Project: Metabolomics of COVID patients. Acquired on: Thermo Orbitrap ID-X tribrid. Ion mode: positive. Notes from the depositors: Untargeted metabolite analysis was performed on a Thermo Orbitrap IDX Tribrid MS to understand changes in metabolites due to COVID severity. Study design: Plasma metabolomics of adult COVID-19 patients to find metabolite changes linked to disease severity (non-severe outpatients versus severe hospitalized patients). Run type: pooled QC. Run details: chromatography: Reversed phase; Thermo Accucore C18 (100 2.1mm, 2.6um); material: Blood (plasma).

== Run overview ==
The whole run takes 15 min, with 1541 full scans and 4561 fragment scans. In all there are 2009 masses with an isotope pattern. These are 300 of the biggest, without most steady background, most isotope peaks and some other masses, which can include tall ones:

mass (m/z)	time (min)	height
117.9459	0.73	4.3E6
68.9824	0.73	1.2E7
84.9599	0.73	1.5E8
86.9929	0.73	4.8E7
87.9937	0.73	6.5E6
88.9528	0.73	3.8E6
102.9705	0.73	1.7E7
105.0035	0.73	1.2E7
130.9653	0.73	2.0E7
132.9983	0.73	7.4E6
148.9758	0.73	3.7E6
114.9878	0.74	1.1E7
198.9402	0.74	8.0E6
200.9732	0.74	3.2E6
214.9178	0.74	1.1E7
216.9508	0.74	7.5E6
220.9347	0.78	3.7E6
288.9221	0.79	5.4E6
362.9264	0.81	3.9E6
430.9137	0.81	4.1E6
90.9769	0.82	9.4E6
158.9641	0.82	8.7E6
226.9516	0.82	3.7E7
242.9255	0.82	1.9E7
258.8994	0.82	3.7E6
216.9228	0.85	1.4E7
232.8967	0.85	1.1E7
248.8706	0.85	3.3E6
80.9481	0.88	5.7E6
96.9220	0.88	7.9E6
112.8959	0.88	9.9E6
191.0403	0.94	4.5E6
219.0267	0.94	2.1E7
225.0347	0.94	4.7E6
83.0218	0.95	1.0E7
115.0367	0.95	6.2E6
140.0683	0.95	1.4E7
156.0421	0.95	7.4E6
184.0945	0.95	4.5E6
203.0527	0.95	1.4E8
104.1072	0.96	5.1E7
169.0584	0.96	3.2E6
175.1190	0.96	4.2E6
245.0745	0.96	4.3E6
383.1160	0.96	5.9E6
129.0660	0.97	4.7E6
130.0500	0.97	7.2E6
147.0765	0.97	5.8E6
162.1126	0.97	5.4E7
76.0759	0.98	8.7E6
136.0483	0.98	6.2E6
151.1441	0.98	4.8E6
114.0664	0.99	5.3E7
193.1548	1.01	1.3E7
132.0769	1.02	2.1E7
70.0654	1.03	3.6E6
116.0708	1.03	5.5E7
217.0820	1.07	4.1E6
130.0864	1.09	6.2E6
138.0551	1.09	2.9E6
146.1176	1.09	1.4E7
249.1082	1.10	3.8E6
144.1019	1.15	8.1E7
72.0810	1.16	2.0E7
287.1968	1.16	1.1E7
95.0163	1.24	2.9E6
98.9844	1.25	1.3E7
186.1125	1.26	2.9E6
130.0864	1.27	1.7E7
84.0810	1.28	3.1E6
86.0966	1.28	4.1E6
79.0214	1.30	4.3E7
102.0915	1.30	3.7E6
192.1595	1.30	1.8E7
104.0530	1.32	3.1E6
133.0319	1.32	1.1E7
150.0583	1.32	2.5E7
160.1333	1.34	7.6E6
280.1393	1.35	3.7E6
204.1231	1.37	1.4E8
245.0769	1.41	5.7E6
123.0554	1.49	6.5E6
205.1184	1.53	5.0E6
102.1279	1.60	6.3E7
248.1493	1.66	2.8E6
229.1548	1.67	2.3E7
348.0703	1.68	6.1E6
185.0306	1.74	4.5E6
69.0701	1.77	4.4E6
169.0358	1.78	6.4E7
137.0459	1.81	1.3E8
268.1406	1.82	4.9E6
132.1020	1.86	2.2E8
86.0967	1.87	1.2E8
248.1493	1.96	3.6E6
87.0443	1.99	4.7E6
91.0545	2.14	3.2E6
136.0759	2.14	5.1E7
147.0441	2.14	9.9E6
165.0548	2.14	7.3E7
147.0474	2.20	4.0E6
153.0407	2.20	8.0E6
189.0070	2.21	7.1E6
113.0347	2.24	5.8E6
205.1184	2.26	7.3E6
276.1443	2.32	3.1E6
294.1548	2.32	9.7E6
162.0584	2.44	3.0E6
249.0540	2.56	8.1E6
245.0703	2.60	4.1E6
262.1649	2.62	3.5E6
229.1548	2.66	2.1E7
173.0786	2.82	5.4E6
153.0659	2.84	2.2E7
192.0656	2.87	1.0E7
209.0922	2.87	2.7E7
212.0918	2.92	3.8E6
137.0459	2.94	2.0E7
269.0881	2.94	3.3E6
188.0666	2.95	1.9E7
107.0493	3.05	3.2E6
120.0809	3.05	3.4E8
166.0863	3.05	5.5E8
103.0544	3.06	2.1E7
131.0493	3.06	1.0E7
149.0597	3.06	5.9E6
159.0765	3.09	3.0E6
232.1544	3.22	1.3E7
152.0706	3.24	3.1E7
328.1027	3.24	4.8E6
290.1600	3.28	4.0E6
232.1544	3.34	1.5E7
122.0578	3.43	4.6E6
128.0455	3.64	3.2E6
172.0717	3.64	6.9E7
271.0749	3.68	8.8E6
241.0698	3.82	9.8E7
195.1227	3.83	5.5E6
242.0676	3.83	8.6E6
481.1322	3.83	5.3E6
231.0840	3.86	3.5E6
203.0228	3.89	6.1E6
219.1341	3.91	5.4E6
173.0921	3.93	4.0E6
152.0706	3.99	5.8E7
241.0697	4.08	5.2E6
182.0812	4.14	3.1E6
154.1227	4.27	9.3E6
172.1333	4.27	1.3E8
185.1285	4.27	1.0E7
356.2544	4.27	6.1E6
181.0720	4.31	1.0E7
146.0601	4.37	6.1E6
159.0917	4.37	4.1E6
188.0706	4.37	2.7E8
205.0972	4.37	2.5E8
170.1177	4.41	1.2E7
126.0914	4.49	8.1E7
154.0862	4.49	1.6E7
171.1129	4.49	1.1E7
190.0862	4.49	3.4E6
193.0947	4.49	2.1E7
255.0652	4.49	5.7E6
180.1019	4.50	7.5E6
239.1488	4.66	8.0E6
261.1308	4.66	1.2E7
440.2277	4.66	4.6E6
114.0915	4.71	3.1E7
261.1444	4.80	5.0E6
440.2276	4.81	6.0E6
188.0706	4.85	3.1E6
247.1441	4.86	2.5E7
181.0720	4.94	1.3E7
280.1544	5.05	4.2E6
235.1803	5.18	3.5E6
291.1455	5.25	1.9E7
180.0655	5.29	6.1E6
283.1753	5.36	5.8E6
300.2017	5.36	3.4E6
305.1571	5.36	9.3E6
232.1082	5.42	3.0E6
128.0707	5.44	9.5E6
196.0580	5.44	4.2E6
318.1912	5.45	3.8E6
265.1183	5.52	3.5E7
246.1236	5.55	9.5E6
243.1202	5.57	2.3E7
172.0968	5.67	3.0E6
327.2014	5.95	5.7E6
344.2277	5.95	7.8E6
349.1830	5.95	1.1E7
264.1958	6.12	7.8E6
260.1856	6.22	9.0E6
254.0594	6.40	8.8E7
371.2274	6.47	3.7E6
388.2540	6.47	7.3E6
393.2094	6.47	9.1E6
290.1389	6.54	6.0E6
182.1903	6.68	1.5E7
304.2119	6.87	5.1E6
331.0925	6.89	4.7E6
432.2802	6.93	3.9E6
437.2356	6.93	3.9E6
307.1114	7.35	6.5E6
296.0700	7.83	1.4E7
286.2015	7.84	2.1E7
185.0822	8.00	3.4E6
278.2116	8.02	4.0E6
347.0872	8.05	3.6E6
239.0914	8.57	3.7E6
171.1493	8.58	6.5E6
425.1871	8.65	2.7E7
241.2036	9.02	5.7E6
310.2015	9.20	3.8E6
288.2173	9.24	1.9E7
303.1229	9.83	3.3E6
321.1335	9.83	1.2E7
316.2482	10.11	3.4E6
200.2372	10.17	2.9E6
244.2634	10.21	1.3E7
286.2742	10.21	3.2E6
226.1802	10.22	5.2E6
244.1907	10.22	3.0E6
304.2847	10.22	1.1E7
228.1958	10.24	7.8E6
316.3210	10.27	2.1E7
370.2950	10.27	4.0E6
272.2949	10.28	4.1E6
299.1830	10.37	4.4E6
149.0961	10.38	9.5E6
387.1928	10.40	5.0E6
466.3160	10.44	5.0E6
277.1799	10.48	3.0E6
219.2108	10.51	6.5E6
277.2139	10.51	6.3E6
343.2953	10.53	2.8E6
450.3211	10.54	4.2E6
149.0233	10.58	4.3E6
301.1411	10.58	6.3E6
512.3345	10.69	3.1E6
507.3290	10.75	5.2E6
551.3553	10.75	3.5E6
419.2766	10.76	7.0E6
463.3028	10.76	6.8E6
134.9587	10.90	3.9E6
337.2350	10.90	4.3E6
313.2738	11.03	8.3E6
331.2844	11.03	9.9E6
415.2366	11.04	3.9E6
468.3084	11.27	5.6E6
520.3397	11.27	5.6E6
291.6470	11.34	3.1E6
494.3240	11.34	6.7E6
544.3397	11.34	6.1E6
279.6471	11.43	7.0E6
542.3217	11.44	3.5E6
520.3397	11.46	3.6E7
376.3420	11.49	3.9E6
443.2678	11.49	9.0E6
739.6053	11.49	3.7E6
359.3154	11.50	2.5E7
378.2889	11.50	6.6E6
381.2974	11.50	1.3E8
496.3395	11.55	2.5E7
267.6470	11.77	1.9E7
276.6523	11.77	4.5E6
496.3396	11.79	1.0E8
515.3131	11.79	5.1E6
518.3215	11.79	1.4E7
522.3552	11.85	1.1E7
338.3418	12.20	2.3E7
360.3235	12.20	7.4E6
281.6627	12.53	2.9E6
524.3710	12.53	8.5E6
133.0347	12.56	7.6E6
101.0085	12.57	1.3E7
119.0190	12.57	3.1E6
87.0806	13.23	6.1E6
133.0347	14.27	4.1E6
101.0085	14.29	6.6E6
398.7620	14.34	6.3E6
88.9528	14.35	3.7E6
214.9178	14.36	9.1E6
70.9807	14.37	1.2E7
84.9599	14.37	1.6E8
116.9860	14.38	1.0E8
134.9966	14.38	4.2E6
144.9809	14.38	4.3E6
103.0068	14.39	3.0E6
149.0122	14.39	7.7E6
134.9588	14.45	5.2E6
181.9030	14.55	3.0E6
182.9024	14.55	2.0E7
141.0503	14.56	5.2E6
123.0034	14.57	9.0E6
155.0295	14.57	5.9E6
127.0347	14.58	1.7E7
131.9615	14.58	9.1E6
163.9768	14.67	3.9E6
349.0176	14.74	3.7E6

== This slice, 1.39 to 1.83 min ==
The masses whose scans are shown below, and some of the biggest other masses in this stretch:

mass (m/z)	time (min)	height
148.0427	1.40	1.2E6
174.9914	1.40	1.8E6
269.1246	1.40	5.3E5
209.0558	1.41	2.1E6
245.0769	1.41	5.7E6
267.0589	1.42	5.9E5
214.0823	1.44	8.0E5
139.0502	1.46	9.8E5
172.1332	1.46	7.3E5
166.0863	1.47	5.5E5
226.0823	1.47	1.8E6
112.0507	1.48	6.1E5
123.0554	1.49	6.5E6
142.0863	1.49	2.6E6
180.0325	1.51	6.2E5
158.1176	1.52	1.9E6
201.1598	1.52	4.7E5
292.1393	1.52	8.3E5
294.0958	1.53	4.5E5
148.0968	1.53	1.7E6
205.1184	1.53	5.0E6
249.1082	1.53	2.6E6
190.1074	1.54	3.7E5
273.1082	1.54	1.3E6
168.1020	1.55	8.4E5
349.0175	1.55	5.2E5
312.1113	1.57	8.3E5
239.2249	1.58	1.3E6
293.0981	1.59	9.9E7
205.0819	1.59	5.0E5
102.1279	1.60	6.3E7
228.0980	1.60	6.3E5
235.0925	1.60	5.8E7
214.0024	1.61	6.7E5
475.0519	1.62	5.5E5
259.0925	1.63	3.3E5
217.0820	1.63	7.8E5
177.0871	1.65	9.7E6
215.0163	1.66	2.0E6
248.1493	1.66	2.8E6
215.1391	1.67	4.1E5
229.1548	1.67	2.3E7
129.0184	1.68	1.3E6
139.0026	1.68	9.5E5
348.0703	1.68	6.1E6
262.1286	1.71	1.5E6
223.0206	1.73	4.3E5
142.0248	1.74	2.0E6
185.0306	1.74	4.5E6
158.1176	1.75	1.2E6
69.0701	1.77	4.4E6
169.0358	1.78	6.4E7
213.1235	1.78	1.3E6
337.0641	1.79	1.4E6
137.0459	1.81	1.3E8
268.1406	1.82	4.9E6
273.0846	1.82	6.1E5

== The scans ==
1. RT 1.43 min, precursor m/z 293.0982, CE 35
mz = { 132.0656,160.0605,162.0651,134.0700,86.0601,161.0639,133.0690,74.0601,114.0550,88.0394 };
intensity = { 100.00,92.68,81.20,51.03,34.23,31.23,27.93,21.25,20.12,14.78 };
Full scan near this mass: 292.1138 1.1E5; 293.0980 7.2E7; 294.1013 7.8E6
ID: [M+H]+ of C10H16N2O8, probably EDTA, O=C(O)CN(CCN(CC(=O)O)CC(=O)O)CC(=O)O.
Chance of each structure for C10H16N2O8 [M+H]+: EDTA, O=C(O)CN(CCN(CC(=O)O)CC(=O)O)CC(=O)O, p=77%; CC(N(CC(=O)O)CC(=O)O)N(CC(=O)O)CC(=O)O, p=3%; not listed, p=20%
Peaks: 74.0601 C3H8NO+; 86.0601 C4H8NO+; 88.0394 C3H6NO2+; 114.0550 C5H8NO2+; 132.0656 C5H10NO3+; 160.0605 C6H10NO4+ (*CCN(CC(=O)O)CC(=O)O)

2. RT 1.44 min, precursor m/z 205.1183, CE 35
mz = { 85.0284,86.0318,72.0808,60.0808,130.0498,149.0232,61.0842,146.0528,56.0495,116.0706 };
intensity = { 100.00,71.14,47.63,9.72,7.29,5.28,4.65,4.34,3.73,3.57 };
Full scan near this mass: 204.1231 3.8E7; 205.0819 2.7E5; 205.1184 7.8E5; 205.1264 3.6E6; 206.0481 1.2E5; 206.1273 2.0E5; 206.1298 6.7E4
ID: Tentative composition C8H17N2O4+. The spectrum may be mixed.
Peaks: 60.0808 C3H10N+; 72.0808 C4H10N+; 85.0284 C4H5O2+; 130.0498 C5H8NO3+ (C3H9NO lost)

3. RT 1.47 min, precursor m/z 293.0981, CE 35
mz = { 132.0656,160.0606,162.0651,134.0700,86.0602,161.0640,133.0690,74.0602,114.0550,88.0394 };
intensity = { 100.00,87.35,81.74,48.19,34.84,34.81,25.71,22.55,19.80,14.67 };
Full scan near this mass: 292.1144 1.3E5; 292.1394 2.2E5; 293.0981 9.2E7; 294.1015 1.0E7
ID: [M+H]+ of C10H16N2O8, probably EDTA, O=C(O)CN(CCN(CC(=O)O)CC(=O)O)CC(=O)O.
Chance of each structure for C10H16N2O8 [M+H]+: EDTA, O=C(O)CN(CCN(CC(=O)O)CC(=O)O)CC(=O)O, p=77%; CC(N(CC(=O)O)CC(=O)O)N(CC(=O)O)CC(=O)O, p=3%; not listed, p=20%
Peaks: 74.0602 C3H8NO+; 86.0602 C4H8NO+; 88.0394 C3H6NO2+; 114.0550 C5H8NO2+; 132.0656 C5H10NO3+; 160.0606 C6H10NO4+ (*CCN(CC(=O)O)CC(=O)O)

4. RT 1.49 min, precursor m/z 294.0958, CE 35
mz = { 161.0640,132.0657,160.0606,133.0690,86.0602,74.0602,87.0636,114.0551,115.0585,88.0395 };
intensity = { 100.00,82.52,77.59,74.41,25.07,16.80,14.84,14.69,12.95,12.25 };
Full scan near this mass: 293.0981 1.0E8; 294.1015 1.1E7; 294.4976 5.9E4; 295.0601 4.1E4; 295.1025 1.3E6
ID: Low-mass fragments fit 160.0606 C6H10NO4+, 132.0657 C5H10NO3+, 114.0551 C5H8NO2+, 88.0395 C3H6NO2+, 86.0602 C4H8NO+, 74.0602 C3H8NO+. No formula scored well. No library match. The spectrum may be mixed.

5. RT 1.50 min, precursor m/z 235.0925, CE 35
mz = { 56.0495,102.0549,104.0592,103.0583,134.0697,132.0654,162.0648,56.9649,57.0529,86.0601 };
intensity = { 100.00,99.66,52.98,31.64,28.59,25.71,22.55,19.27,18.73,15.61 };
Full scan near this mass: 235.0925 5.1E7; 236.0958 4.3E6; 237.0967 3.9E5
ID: [M+H]+ of C8H14N2O6; best candidate, uncertain: Ethylenediaminetriacetic acid, O=C(O)CNCCN(CC(=O)O)CC(=O)O. Class: Carboxylic acids and derivatives.
Chance of each structure for C8H14N2O6 [M+H]+: Ethylenediaminetriacetic acid, O=C(O)CNCCN(CC(=O)O)CC(=O)O, p=60%; not listed, p=40%
Peaks: 56.0495 C3H6N+; 86.0601 C4H8NO+; 102.0549 C4H8NO2+; 132.0654 C5H10NO3+

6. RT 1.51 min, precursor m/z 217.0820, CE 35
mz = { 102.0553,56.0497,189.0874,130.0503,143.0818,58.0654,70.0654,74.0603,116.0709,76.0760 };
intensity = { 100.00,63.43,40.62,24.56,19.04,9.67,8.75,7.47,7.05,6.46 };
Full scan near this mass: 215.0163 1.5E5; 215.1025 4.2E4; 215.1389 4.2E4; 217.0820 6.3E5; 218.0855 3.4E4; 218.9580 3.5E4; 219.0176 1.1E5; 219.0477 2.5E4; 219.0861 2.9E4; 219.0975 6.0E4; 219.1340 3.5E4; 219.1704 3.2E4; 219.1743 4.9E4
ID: C8H13N2O5+; most likely C8H12N2O5 as [M+H]+. No structure assigned.
Chance of each structure: 2-[4-(carboxymethyl)-3-oxopiperazin-1-yl]acetic acid, O=C(O)CN1CCN(CC(=O)O)C(=O)C1 as [M+H]+, p=29%; Ethylenediaminetriacetic acid, O=C(O)CNCCN(CC(=O)O)CC(=O)O as [M+H-H2O]+, p=18%; not listed, p=53%
Peaks: 56.0497 C3H6N+; 58.0654 C3H8N+; 70.0654 C4H8N+; 74.0603 C3H8NO+; 76.0760 C3H10NO+; 102.0553 C4H8NO2+; 116.0709 C5H10NO2+; 130.0503 C5H8NO3+ (C3H5NO2 lost); 143.0818 C6H11N2O2+ (C2H2O3 lost); 189.0874 C7H13N2O4+ (CO lost)

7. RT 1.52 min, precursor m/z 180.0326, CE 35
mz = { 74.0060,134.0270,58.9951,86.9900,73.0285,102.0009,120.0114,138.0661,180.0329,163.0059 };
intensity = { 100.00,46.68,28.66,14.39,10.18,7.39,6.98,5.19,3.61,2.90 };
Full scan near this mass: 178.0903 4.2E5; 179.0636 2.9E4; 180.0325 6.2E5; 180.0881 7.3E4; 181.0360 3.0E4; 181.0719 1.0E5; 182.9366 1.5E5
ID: [M+H]+ of C5H9NO4S; best candidate, uncertain: 2-amino-3-methoxycarbonylsulfanylpropanoic acid, COC(=O)SCC(N)C(=O)O.
Chance of each structure for C5H9NO4S [M+H]+: 2-amino-3-methoxycarbonylsulfanylpropanoic acid, COC(=O)SCC(N)C(=O)O, p=58%; 2-amino-3-(1-hydroperoxyethenylsulfanyl)propanoic acid, C=C(OO)SCC(N)C(=O)O, p=8%; 2-amino-3-(2-hydroxyacetyl)sulfanylpropanoic acid, NC(CSC(=O)CO)C(=O)O, p=6%; [(2R)-2-amino-3-methoxy-3-oxopropyl]sulfanylformic acid, COC(=O)C(N)CSC(=O)O, p=4%; 3-[amino(carboxy)methyl]sulfanylpropanoic acid, NC(SCCC(=O)O)C(=O)O, p=3%; not listed, p=21%
Peaks: 58.9951 C2H3S+; 73.0285 C3H5O2+; 74.0060 C2H4NS+; 86.9900 C3H3OS+ (C2H7NO3 lost); 102.0009 C3H4NOS+ (C2H6O3 lost); 120.0114 C3H6NO2S+ (C2H4O2 lost); 134.0270 C4H8NO2S+ (CH2O2 lost); 180.0329 C5H10NO4S+ precursor

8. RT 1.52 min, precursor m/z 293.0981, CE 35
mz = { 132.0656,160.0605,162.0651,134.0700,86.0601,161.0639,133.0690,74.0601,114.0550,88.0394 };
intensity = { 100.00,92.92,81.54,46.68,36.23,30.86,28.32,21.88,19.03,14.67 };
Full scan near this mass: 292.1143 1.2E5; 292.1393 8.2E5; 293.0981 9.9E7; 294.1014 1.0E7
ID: [M+H]+ of C10H16N2O8, probably EDTA, O=C(O)CN(CCN(CC(=O)O)CC(=O)O)CC(=O)O.
Chance of each structure for C10H16N2O8 [M+H]+: EDTA, O=C(O)CN(CCN(CC(=O)O)CC(=O)O)CC(=O)O, p=77%; CC(N(CC(=O)O)CC(=O)O)N(CC(=O)O)CC(=O)O, p=3%; not listed, p=20%
Peaks: 74.0601 C3H8NO+; 86.0601 C4H8NO+; 88.0394 C3H6NO2+; 114.0550 C5H8NO2+; 132.0656 C5H10NO3+; 160.0605 C6H10NO4+ (*CCN(CC(=O)O)CC(=O)O)

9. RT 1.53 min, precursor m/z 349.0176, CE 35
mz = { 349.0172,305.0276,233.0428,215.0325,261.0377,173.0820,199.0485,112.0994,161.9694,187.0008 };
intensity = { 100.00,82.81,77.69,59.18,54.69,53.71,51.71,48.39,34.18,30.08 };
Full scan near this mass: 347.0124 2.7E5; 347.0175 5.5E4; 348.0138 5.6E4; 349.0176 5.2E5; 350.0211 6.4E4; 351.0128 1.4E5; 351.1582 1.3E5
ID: Mass differences fit CO2 to 305.0276. No formula scored well. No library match.

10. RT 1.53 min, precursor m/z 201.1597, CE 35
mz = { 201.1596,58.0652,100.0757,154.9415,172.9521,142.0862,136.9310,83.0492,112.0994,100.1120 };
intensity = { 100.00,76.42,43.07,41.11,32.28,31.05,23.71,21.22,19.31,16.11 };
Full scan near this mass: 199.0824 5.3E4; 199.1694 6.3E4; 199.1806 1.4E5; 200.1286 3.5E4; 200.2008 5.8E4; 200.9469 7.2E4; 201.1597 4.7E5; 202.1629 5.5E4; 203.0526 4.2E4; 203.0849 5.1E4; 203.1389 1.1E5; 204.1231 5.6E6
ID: Tentative composition C10H21N2O2+.
Peaks: 58.0652 C3H8N+; 83.0492 C5H7O+; 100.0757 C5H10NO+; 100.1120 C6H14N+; 142.0862 C7H12NO2+ (C3H9N lost); 201.1596 C10H21N2O2+ precursor

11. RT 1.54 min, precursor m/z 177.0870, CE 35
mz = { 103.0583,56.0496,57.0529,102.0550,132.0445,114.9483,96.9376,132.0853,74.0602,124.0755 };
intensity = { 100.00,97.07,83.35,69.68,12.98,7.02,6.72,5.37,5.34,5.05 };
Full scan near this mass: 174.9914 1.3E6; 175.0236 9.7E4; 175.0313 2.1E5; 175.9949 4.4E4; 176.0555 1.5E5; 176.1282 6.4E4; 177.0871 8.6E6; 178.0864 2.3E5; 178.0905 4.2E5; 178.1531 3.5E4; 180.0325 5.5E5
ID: Ion formula C6H13N2O4+; adduct and structure open. Some main peaks are unassigned, so the spectrum may be mixed.

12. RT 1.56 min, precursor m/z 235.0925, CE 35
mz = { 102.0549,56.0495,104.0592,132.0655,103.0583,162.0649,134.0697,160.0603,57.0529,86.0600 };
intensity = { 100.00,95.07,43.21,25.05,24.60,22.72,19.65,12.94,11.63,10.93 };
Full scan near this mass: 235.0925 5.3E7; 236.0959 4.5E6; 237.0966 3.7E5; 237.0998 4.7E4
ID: [M+H]+ of C8H14N2O6; best candidate, uncertain: Ethylenediaminetriacetic acid, O=C(O)CNCCN(CC(=O)O)CC(=O)O. Class: Carboxylic acids and derivatives.
Chance of each structure for C8H14N2O6 [M+H]+: Ethylenediaminetriacetic acid, O=C(O)CNCCN(CC(=O)O)CC(=O)O, p=61%; not listed, p=39%
Peaks: 56.0495 C3H6N+; 86.0600 C4H8NO+; 102.0549 C4H8NO2+; 132.0655 C5H10NO3+; 160.0603 C6H10NO4+ (C2H5NO2 lost)

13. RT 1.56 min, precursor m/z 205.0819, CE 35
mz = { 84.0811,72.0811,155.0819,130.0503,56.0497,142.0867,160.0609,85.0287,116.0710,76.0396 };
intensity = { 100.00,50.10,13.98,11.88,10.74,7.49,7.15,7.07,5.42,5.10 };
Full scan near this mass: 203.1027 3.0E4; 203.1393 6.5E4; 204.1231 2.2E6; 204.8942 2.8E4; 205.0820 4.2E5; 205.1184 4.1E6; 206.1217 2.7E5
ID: C7H13N2O5+; most likely C7H12N2O5 as [M+H]+. No structure assigned. Class: Carboxylic acids and derivatives. The spectrum may be mixed.
Peaks: 56.0497 C3H6N+; 72.0811 C4H10N+; 76.0396 C2H6NO2+; 84.0811 C5H10N+; 85.0287 C4H5O2+; 116.0710 C5H10NO2+ (C2H3NO3 lost); 130.0503 C5H8NO3+ (C2H5NO2 lost); 160.0609 C6H10NO4+ (CH3NO lost)

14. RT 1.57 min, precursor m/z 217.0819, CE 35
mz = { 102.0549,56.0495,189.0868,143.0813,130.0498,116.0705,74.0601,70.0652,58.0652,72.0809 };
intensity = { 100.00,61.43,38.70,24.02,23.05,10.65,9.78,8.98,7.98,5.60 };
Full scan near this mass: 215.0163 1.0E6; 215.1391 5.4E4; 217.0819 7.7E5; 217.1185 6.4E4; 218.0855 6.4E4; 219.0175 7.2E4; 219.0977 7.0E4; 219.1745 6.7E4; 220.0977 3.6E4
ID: C8H13N2O5+; most likely C8H12N2O5 as [M+H]+. No structure assigned.
Chance of each structure: 2-[4-(carboxymethyl)-3-oxopiperazin-1-yl]acetic acid, O=C(O)CN1CCN(CC(=O)O)C(=O)C1 as [M+H]+, p=29%; Ethylenediaminetriacetic acid, O=C(O)CNCCN(CC(=O)O)CC(=O)O as [M+H-H2O]+, p=18%; not listed, p=53%
Peaks: 56.0495 C3H6N+; 58.0652 C3H8N+; 70.0652 C4H8N+; 72.0809 C4H10N+; 74.0601 C3H8NO+; 102.0549 C4H8NO2+; 116.0705 C5H10NO2+; 130.0498 C5H8NO3+ (C3H5NO2 lost); 143.0813 C6H11N2O2+ (C2H2O3 lost); 189.0868 C7H13N2O4+ (CO lost)

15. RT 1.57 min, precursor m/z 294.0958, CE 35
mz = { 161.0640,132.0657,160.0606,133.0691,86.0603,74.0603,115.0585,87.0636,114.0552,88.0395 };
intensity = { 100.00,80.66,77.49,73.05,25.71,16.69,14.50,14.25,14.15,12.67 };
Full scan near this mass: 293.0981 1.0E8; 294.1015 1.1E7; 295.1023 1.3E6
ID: Low-mass fragments fit 160.0606 C6H10NO4+, 132.0657 C5H10NO3+, 114.0552 C5H8NO2+, 88.0395 C3H6NO2+, 86.0603 C4H8NO+, 74.0603 C3H8NO+. No formula scored well. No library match. The spectrum may be mixed.

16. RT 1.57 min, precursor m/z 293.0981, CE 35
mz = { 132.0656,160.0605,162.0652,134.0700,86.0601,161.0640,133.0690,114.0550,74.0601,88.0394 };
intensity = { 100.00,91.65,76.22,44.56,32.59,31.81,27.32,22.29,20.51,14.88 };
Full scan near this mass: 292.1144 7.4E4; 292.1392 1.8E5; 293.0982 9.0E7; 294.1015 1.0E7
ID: [M+H]+ of C10H16N2O8, probably EDTA, O=C(O)CN(CCN(CC(=O)O)CC(=O)O)CC(=O)O.
Chance of each structure for C10H16N2O8 [M+H]+: EDTA, O=C(O)CN(CCN(CC(=O)O)CC(=O)O)CC(=O)O, p=77%; CC(N(CC(=O)O)CC(=O)O)N(CC(=O)O)CC(=O)O, p=3%; not listed, p=20%
Peaks: 74.0601 C3H8NO+; 86.0601 C4H8NO+; 88.0394 C3H6NO2+; 114.0550 C5H8NO2+; 132.0656 C5H10NO3+; 160.0605 C6H10NO4+ (*CCN(CC(=O)O)CC(=O)O)

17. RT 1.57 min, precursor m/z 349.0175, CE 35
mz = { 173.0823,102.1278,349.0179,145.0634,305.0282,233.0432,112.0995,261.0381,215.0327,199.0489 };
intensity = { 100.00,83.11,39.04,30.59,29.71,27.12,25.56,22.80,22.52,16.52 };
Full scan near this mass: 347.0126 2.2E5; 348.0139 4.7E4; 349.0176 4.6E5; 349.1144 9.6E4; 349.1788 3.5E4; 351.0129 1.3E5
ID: Mass differences fit CO2 to 305.0282. Low-mass fragments fit 102.1278 C6H16N+. No formula scored well. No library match.

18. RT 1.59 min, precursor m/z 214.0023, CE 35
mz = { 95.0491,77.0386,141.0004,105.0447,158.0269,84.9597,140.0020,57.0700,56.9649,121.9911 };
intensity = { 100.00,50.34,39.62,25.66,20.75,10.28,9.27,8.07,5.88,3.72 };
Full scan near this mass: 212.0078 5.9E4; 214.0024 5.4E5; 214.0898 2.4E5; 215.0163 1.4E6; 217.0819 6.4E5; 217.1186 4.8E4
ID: Mass differences fit C5H7NO3 to 84.9597. Low-mass fragments fit 105.0447 C6H5N2+. No formula scored well. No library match.

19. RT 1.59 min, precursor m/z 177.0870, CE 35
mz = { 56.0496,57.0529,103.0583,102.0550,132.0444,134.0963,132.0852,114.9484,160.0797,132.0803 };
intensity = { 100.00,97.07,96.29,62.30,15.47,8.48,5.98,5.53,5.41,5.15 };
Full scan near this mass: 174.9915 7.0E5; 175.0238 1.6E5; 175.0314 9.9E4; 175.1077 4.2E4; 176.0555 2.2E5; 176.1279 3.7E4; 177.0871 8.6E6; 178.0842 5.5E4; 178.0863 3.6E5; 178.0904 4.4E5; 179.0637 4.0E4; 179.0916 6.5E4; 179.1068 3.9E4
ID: [M+H]+ of C6H12N2O4, probably Ethylenediaminediacetic acid, O=C(O)CNCCNCC(=O)O. Some main peaks are unassigned, so the spectrum may be mixed.

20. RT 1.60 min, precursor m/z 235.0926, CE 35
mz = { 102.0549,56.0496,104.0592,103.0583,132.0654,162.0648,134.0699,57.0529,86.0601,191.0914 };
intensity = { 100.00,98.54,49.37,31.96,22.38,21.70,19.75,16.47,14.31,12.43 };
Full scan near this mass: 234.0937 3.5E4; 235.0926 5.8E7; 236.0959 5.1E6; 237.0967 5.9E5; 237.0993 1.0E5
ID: [M+H]+ of C8H14N2O6; best candidate, uncertain: Ethylenediaminetriacetic acid, O=C(O)CNCCN(CC(=O)O)CC(=O)O.
Chance of each structure for C8H14N2O6 [M+H]+: Ethylenediaminetriacetic acid, O=C(O)CNCCN(CC(=O)O)CC(=O)O, p=61%; not listed, p=39%
Peaks: 56.0496 C3H6N+; 86.0601 C4H8NO+; 102.0549 C4H8NO2+; 132.0654 C5H10NO3+

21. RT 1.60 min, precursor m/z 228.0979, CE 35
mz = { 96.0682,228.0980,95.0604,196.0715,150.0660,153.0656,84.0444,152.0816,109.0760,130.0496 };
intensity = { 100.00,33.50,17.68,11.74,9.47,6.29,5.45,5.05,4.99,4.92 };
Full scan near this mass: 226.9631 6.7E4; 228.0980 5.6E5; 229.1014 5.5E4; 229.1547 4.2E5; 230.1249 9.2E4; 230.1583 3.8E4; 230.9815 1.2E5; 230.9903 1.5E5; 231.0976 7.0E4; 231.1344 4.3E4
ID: [M+H]+ of C9H13N3O4; best candidate, uncertain: COC(=O)NC(Cc1cncn1C)C(=O)O.
Chance of each structure for C9H13N3O4 [M+H]+: COC(=O)NC(Cc1cncn1C)C(=O)O, p=69%; not listed, p=31%
Peaks: 84.0444 C4H6NO+; 95.0604 C5H7N2+; 109.0760 C6H9N2+; 130.0496 C5H8NO3+ (C4H6N2O lost); 150.0660 C7H8N3O+ (C2H6O3 lost); 152.0816 C7H10N3O+ (C2H4O3 lost); 153.0656 C7H9N2O2+ (C2H5NO2 lost); 196.0715 C8H10N3O3+ (CH4O lost); 228.0980 C9H14N3O4+ precursor

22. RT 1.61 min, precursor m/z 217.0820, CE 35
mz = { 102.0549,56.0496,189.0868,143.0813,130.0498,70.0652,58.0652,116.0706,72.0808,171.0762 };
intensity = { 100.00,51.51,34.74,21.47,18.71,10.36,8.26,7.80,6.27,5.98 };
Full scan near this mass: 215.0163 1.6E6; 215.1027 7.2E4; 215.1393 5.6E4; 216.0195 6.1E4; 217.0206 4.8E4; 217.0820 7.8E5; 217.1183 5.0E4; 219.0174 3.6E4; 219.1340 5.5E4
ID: C8H13N2O5+; most likely C8H12N2O5 as [M+H]+. No structure assigned.
Chance of each structure: 2-[4-(carboxymethyl)-3-oxopiperazin-1-yl]acetic acid, O=C(O)CN1CCN(CC(=O)O)C(=O)C1 as [M+H]+, p=29%; Ethylenediaminetriacetic acid, O=C(O)CNCCN(CC(=O)O)CC(=O)O as [M+H-H2O]+, p=18%; not listed, p=53%
Peaks: 56.0496 C3H6N+; 58.0652 C3H8N+; 70.0652 C4H8N+; 72.0808 C4H10N+; 102.0549 C4H8NO2+; 116.0706 C5H10NO2+; 130.0498 C5H8NO3+ (C3H5NO2 lost); 143.0813 C6H11N2O2+ (C2H2O3 lost); 171.0762 C7H11N2O3+ (CH2O2 lost); 189.0868 C7H13N2O4+ (CO lost)

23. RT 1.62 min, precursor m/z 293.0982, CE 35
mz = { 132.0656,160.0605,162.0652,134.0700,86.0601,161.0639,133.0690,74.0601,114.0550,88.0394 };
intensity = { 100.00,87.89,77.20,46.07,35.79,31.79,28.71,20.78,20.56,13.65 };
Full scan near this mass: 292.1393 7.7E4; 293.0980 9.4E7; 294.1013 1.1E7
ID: [M+H]+ of C10H16N2O8, probably EDTA, O=C(O)CN(CCN(CC(=O)O)CC(=O)O)CC(=O)O.
Chance of each structure for C10H16N2O8 [M+H]+: EDTA, O=C(O)CN(CCN(CC(=O)O)CC(=O)O)CC(=O)O, p=77%; CC(N(CC(=O)O)CC(=O)O)N(CC(=O)O)CC(=O)O, p=3%; not listed, p=20%
Peaks: 74.0601 C3H8NO+; 86.0601 C4H8NO+; 88.0394 C3H6NO2+; 114.0550 C5H8NO2+; 132.0656 C5H10NO3+; 160.0605 C6H10NO4+ (*CCN(CC(=O)O)CC(=O)O)

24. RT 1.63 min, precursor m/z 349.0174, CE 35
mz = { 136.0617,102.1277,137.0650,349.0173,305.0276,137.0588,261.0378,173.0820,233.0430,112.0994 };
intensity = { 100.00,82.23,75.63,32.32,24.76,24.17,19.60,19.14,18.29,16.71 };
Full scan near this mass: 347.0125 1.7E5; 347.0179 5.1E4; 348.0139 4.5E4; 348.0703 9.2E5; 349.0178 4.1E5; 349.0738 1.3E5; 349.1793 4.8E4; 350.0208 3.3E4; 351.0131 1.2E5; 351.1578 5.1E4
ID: Mass differences fit CO2 to 305.0276. Low-mass fragments fit 136.0617 C5H6N5+, 102.1277 C6H16N+. No formula scored well. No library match.

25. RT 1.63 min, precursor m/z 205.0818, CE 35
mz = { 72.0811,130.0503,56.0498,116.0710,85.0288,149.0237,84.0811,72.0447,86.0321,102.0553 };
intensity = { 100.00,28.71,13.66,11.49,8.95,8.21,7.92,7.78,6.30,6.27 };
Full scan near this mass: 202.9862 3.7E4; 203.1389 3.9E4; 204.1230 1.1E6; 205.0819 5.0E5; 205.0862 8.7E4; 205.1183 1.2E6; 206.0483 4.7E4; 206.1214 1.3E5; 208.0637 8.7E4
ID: C7H13N2O5+; most likely C7H12N2O5 as [M+H]+. No structure assigned. The spectrum may be mixed.
Peaks: 56.0498 C3H6N+; 72.0447 C3H6NO+; 72.0811 C4H10N+; 84.0811 C5H10N+; 85.0288 C4H5O2+; 102.0553 C4H8NO2+; 116.0710 C5H10NO2+ (C2H3NO3 lost); 130.0503 C5H8NO3+ (C2H5NO2 lost)

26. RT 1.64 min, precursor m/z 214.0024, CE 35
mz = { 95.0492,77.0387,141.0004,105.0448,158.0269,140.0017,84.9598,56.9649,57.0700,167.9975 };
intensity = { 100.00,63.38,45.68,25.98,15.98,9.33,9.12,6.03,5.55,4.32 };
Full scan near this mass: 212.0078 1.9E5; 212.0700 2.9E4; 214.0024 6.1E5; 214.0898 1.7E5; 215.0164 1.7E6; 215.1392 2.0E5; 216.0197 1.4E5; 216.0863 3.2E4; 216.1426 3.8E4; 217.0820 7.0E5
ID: Low-mass fragments fit 105.0448 C6H5N2+. No formula scored well. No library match.

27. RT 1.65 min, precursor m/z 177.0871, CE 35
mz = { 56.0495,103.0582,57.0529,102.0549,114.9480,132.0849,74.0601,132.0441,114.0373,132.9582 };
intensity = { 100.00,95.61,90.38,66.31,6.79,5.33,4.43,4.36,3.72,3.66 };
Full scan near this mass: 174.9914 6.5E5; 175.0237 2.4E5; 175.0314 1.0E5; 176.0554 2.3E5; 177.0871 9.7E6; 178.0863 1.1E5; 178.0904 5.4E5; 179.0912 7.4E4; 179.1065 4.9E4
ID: [M+H]+ of C6H12N2O4, probably Ethylenediaminediacetic acid, O=C(O)CNCCNCC(=O)O. Some main peaks are unassigned, so the spectrum may be mixed.

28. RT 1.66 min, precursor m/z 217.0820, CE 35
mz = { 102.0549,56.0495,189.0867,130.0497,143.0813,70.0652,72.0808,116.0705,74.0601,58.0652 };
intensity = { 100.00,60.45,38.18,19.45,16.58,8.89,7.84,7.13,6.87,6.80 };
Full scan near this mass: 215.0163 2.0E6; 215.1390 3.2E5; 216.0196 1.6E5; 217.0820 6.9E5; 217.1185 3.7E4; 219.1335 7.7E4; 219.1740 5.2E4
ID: C8H13N2O5+; most likely C8H12N2O5 as [M+H]+. No structure assigned.
Chance of each structure: 2-[4-(carboxymethyl)-3-oxopiperazin-1-yl]acetic acid, O=C(O)CN1CCN(CC(=O)O)C(=O)C1 as [M+H]+, p=29%; Ethylenediaminetriacetic acid, O=C(O)CNCCN(CC(=O)O)CC(=O)O as [M+H-H2O]+, p=18%; not listed, p=53%
Peaks: 56.0495 C3H6N+; 58.0652 C3H8N+; 70.0652 C4H8N+; 72.0808 C4H10N+; 74.0601 C3H8NO+; 102.0549 C4H8NO2+; 116.0705 C5H10NO2+; 130.0497 C5H8NO3+ (C3H5NO2 lost); 143.0813 C6H11N2O2+ (C2H2O3 lost); 189.0867 C7H13N2O4+ (CO lost)

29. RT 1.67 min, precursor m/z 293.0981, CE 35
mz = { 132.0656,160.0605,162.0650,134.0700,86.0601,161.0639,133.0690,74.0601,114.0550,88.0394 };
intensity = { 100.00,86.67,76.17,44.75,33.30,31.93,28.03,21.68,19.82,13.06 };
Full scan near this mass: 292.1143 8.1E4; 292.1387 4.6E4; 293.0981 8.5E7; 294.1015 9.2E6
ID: [M+H]+ of C10H16N2O8, probably EDTA, O=C(O)CN(CCN(CC(=O)O)CC(=O)O)CC(=O)O.
Chance of each structure for C10H16N2O8 [M+H]+: EDTA, O=C(O)CN(CCN(CC(=O)O)CC(=O)O)CC(=O)O, p=77%; CC(N(CC(=O)O)CC(=O)O)N(CC(=O)O)CC(=O)O, p=3%; not listed, p=20%
Peaks: 74.0601 C3H8NO+; 86.0601 C4H8NO+; 88.0394 C3H6NO2+; 114.0550 C5H8NO2+; 132.0656 C5H10NO3+; 160.0605 C6H10NO4+ (*CCN(CC(=O)O)CC(=O)O)

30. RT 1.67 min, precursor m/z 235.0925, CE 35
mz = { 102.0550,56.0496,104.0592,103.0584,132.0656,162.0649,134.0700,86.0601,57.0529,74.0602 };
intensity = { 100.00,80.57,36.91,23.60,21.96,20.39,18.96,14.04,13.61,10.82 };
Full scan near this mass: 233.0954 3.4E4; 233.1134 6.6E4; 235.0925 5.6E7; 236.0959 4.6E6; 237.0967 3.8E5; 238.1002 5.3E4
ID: [M+H]+ of C8H14N2O6; best candidate, uncertain: Ethylenediaminetriacetic acid, O=C(O)CNCCN(CC(=O)O)CC(=O)O.
Chance of each structure for C8H14N2O6 [M+H]+: Ethylenediaminetriacetic acid, O=C(O)CNCCN(CC(=O)O)CC(=O)O, p=61%; not listed, p=39%
Peaks: 56.0496 C3H6N+; 74.0602 C3H8NO+; 86.0601 C4H8NO+; 102.0550 C4H8NO2+; 132.0656 C5H10NO3+

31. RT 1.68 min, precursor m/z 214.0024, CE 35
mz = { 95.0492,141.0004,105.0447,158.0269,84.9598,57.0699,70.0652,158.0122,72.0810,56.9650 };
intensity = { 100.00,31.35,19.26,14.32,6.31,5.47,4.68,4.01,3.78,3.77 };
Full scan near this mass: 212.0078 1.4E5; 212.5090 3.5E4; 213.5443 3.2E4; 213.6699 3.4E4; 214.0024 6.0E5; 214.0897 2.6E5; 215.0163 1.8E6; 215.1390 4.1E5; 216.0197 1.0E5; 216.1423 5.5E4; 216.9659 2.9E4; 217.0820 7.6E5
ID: Low-mass fragments fit 105.0447 C6H5N2+. No formula scored well. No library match.

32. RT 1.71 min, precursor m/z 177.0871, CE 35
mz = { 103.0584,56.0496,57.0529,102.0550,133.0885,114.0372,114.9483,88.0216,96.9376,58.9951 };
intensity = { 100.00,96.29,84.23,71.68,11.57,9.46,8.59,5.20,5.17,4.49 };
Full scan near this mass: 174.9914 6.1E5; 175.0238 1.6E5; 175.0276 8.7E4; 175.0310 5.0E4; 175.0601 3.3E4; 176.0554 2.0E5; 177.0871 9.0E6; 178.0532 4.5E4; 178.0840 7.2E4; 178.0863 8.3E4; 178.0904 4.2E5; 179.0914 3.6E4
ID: Ion formula C6H13N2O4+; adduct and structure open. Some main peaks are unassigned, so the spectrum may be mixed.

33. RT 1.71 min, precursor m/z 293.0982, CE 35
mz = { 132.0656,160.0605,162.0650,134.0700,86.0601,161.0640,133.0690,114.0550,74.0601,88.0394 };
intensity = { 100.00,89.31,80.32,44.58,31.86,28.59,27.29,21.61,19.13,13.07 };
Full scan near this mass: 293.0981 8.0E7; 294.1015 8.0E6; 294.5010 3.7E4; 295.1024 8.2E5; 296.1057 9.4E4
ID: [M+H]+ of C10H16N2O8, probably EDTA, O=C(O)CN(CCN(CC(=O)O)CC(=O)O)CC(=O)O. Class: Carboxylic acids and derivatives.
Chance of each structure for C10H16N2O8 [M+H]+: EDTA, O=C(O)CN(CCN(CC(=O)O)CC(=O)O)CC(=O)O, p=77%; CC(N(CC(=O)O)CC(=O)O)N(CC(=O)O)CC(=O)O, p=3%; not listed, p=20%
Peaks: 74.0601 C3H8NO+; 86.0601 C4H8NO+; 88.0394 C3H6NO2+; 114.0550 C5H8NO2+; 132.0656 C5H10NO3+; 160.0605 C6H10NO4+ (*CCN(CC(=O)O)CC(=O)O)

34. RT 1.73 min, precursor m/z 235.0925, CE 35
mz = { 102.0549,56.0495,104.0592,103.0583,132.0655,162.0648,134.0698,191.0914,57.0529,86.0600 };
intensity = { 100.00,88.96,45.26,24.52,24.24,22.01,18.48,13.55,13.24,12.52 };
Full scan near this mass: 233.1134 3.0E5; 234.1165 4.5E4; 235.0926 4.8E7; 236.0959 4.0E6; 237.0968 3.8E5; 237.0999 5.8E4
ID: [M+H]+ of C8H14N2O6; best candidate, uncertain: Ethylenediaminetriacetic acid, O=C(O)CNCCN(CC(=O)O)CC(=O)O. Class: Carboxylic acids and derivatives.
Chance of each structure for C8H14N2O6 [M+H]+: Ethylenediaminetriacetic acid, O=C(O)CNCCN(CC(=O)O)CC(=O)O, p=61%; not listed, p=39%
Peaks: 56.0495 C3H6N+; 86.0600 C4H8NO+; 102.0549 C4H8NO2+; 132.0655 C5H10NO3+

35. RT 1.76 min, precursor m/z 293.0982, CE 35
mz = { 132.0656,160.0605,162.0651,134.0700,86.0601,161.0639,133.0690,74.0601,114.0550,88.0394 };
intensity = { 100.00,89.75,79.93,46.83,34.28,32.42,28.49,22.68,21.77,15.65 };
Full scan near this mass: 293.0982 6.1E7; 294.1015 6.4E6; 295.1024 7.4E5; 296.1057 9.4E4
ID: [M+H]+ of C10H16N2O8, probably EDTA, O=C(O)CN(CCN(CC(=O)O)CC(=O)O)CC(=O)O. Class: Carboxylic acids and derivatives.
Chance of each structure for C10H16N2O8 [M+H]+: EDTA, O=C(O)CN(CCN(CC(=O)O)CC(=O)O)CC(=O)O, p=77%; CC(N(CC(=O)O)CC(=O)O)N(CC(=O)O)CC(=O)O, p=3%; not listed, p=20%
Peaks: 74.0601 C3H8NO+; 86.0601 C4H8NO+; 88.0394 C3H6NO2+; 114.0550 C5H8NO2+; 132.0656 C5H10NO3+; 160.0605 C6H10NO4+ (*CCN(CC(=O)O)CC(=O)O)

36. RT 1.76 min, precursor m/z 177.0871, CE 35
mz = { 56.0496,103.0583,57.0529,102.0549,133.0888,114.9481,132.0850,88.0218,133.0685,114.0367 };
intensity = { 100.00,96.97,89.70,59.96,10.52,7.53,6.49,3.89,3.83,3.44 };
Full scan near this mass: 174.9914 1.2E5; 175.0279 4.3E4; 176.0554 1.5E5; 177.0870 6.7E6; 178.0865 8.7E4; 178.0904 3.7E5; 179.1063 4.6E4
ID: [M+H]+ of C6H12N2O4, probably Ethylenediaminediacetic acid, O=C(O)CNCCNCC(=O)O. Some main peaks are unassigned, so the spectrum may be mixed.

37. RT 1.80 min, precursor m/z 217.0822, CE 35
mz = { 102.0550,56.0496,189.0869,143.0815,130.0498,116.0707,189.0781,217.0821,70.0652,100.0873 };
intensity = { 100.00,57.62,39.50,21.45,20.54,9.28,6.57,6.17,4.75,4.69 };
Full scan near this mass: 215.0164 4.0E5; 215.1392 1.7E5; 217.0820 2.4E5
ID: C8H13N2O5+; most likely C8H12N2O5 as [M+H]+. No structure assigned. Class: Carboxylic acids and derivatives.
Chance of each structure: 2-[4-(carboxymethyl)-3-oxopiperazin-1-yl]acetic acid, O=C(O)CN1CCN(CC(=O)O)C(=O)C1 as [M+H]+, p=29%; Ethylenediaminetriacetic acid, O=C(O)CNCCN(CC(=O)O)CC(=O)O as [M+H-H2O]+, p=18%; not listed, p=53%
Peaks: 56.0496 C3H6N+; 70.0652 C4H8N+; 102.0550 C4H8NO2+; 116.0707 C5H10NO2+; 130.0498 C5H8NO3+ (C3H5NO2 lost); 143.0815 C6H11N2O2+ (C2H2O3 lost); 189.0869 C7H13N2O4+ (CO lost); 217.0821 C8H13N2O5+ precursor

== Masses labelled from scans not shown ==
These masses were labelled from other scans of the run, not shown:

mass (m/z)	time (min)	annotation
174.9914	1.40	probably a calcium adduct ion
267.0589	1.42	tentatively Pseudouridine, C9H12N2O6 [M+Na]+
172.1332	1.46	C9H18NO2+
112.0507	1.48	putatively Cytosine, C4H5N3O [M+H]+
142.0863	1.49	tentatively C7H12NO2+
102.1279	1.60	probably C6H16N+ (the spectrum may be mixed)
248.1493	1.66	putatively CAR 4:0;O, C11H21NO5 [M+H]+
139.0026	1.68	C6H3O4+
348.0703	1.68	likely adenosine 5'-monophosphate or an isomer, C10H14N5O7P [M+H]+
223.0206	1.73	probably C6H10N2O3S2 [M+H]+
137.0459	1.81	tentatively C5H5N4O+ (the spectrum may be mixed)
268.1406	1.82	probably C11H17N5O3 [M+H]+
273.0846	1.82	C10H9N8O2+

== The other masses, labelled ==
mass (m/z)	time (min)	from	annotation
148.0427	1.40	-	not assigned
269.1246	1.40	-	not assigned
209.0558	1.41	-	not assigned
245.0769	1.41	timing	probably [M+H]+ of the molecule that gives 267.0589 (tentatively Pseudouridine)
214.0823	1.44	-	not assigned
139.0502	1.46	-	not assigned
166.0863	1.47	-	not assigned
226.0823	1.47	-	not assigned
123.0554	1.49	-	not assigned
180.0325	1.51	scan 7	tentatively 2-amino-3-methoxycarbonylsulfanylpropanoic acid, C5H9NO4S [M+H]+
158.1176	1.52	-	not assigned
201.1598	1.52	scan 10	tentatively C10H21N2O2+
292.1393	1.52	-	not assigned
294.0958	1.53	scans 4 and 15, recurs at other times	not assigned (perhaps background, or a peak's tail)
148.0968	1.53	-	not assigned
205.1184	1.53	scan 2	tentatively C8H17N2O4+ (the spectrum may be mixed)
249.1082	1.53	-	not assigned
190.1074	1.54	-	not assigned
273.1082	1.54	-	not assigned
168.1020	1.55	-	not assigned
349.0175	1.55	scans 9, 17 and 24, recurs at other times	not assigned (perhaps background, or a peak's tail)
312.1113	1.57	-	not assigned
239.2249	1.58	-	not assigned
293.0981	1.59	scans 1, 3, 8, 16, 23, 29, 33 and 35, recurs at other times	likely EDTA, C10H16N2O8 [M+H]+, usually a lab contaminant (perhaps background, or a peak's tail)
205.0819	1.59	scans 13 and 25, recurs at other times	probably C7H12N2O5 [M+H]+ (the spectrum may be mixed) (perhaps background, or a peak's tail)
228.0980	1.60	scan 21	tentatively COC(=O)NC(Cc1cncn1C)C(=O)O, C9H13N3O4 [M+H]+
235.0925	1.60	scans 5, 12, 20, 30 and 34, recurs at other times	tentatively Ethylenediaminetriacetic acid, C8H14N2O6 [M+H]+ (perhaps background, or a peak's tail)
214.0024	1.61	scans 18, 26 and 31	not assigned
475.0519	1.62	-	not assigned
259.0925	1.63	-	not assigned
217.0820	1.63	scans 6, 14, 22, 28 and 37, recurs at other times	probably C8H12N2O5 [M+H]+ (perhaps background, or a peak's tail)
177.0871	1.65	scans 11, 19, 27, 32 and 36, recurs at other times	likely Ethylenediaminediacetic acid, C6H12N2O4 [M+H]+ (the spectrum may be mixed) (perhaps background, or a peak's tail)
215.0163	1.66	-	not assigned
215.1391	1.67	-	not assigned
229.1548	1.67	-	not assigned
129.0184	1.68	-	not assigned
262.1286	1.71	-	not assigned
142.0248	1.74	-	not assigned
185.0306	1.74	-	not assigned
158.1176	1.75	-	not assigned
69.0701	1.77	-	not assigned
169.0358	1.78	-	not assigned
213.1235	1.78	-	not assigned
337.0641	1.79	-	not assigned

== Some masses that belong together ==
- At 1.42 min, 2 masses probably come from one molecule, tentatively Pseudouridine (C9H12N2O6): 267.0589 [M+Na]+ and 245.0769 [M+H]+.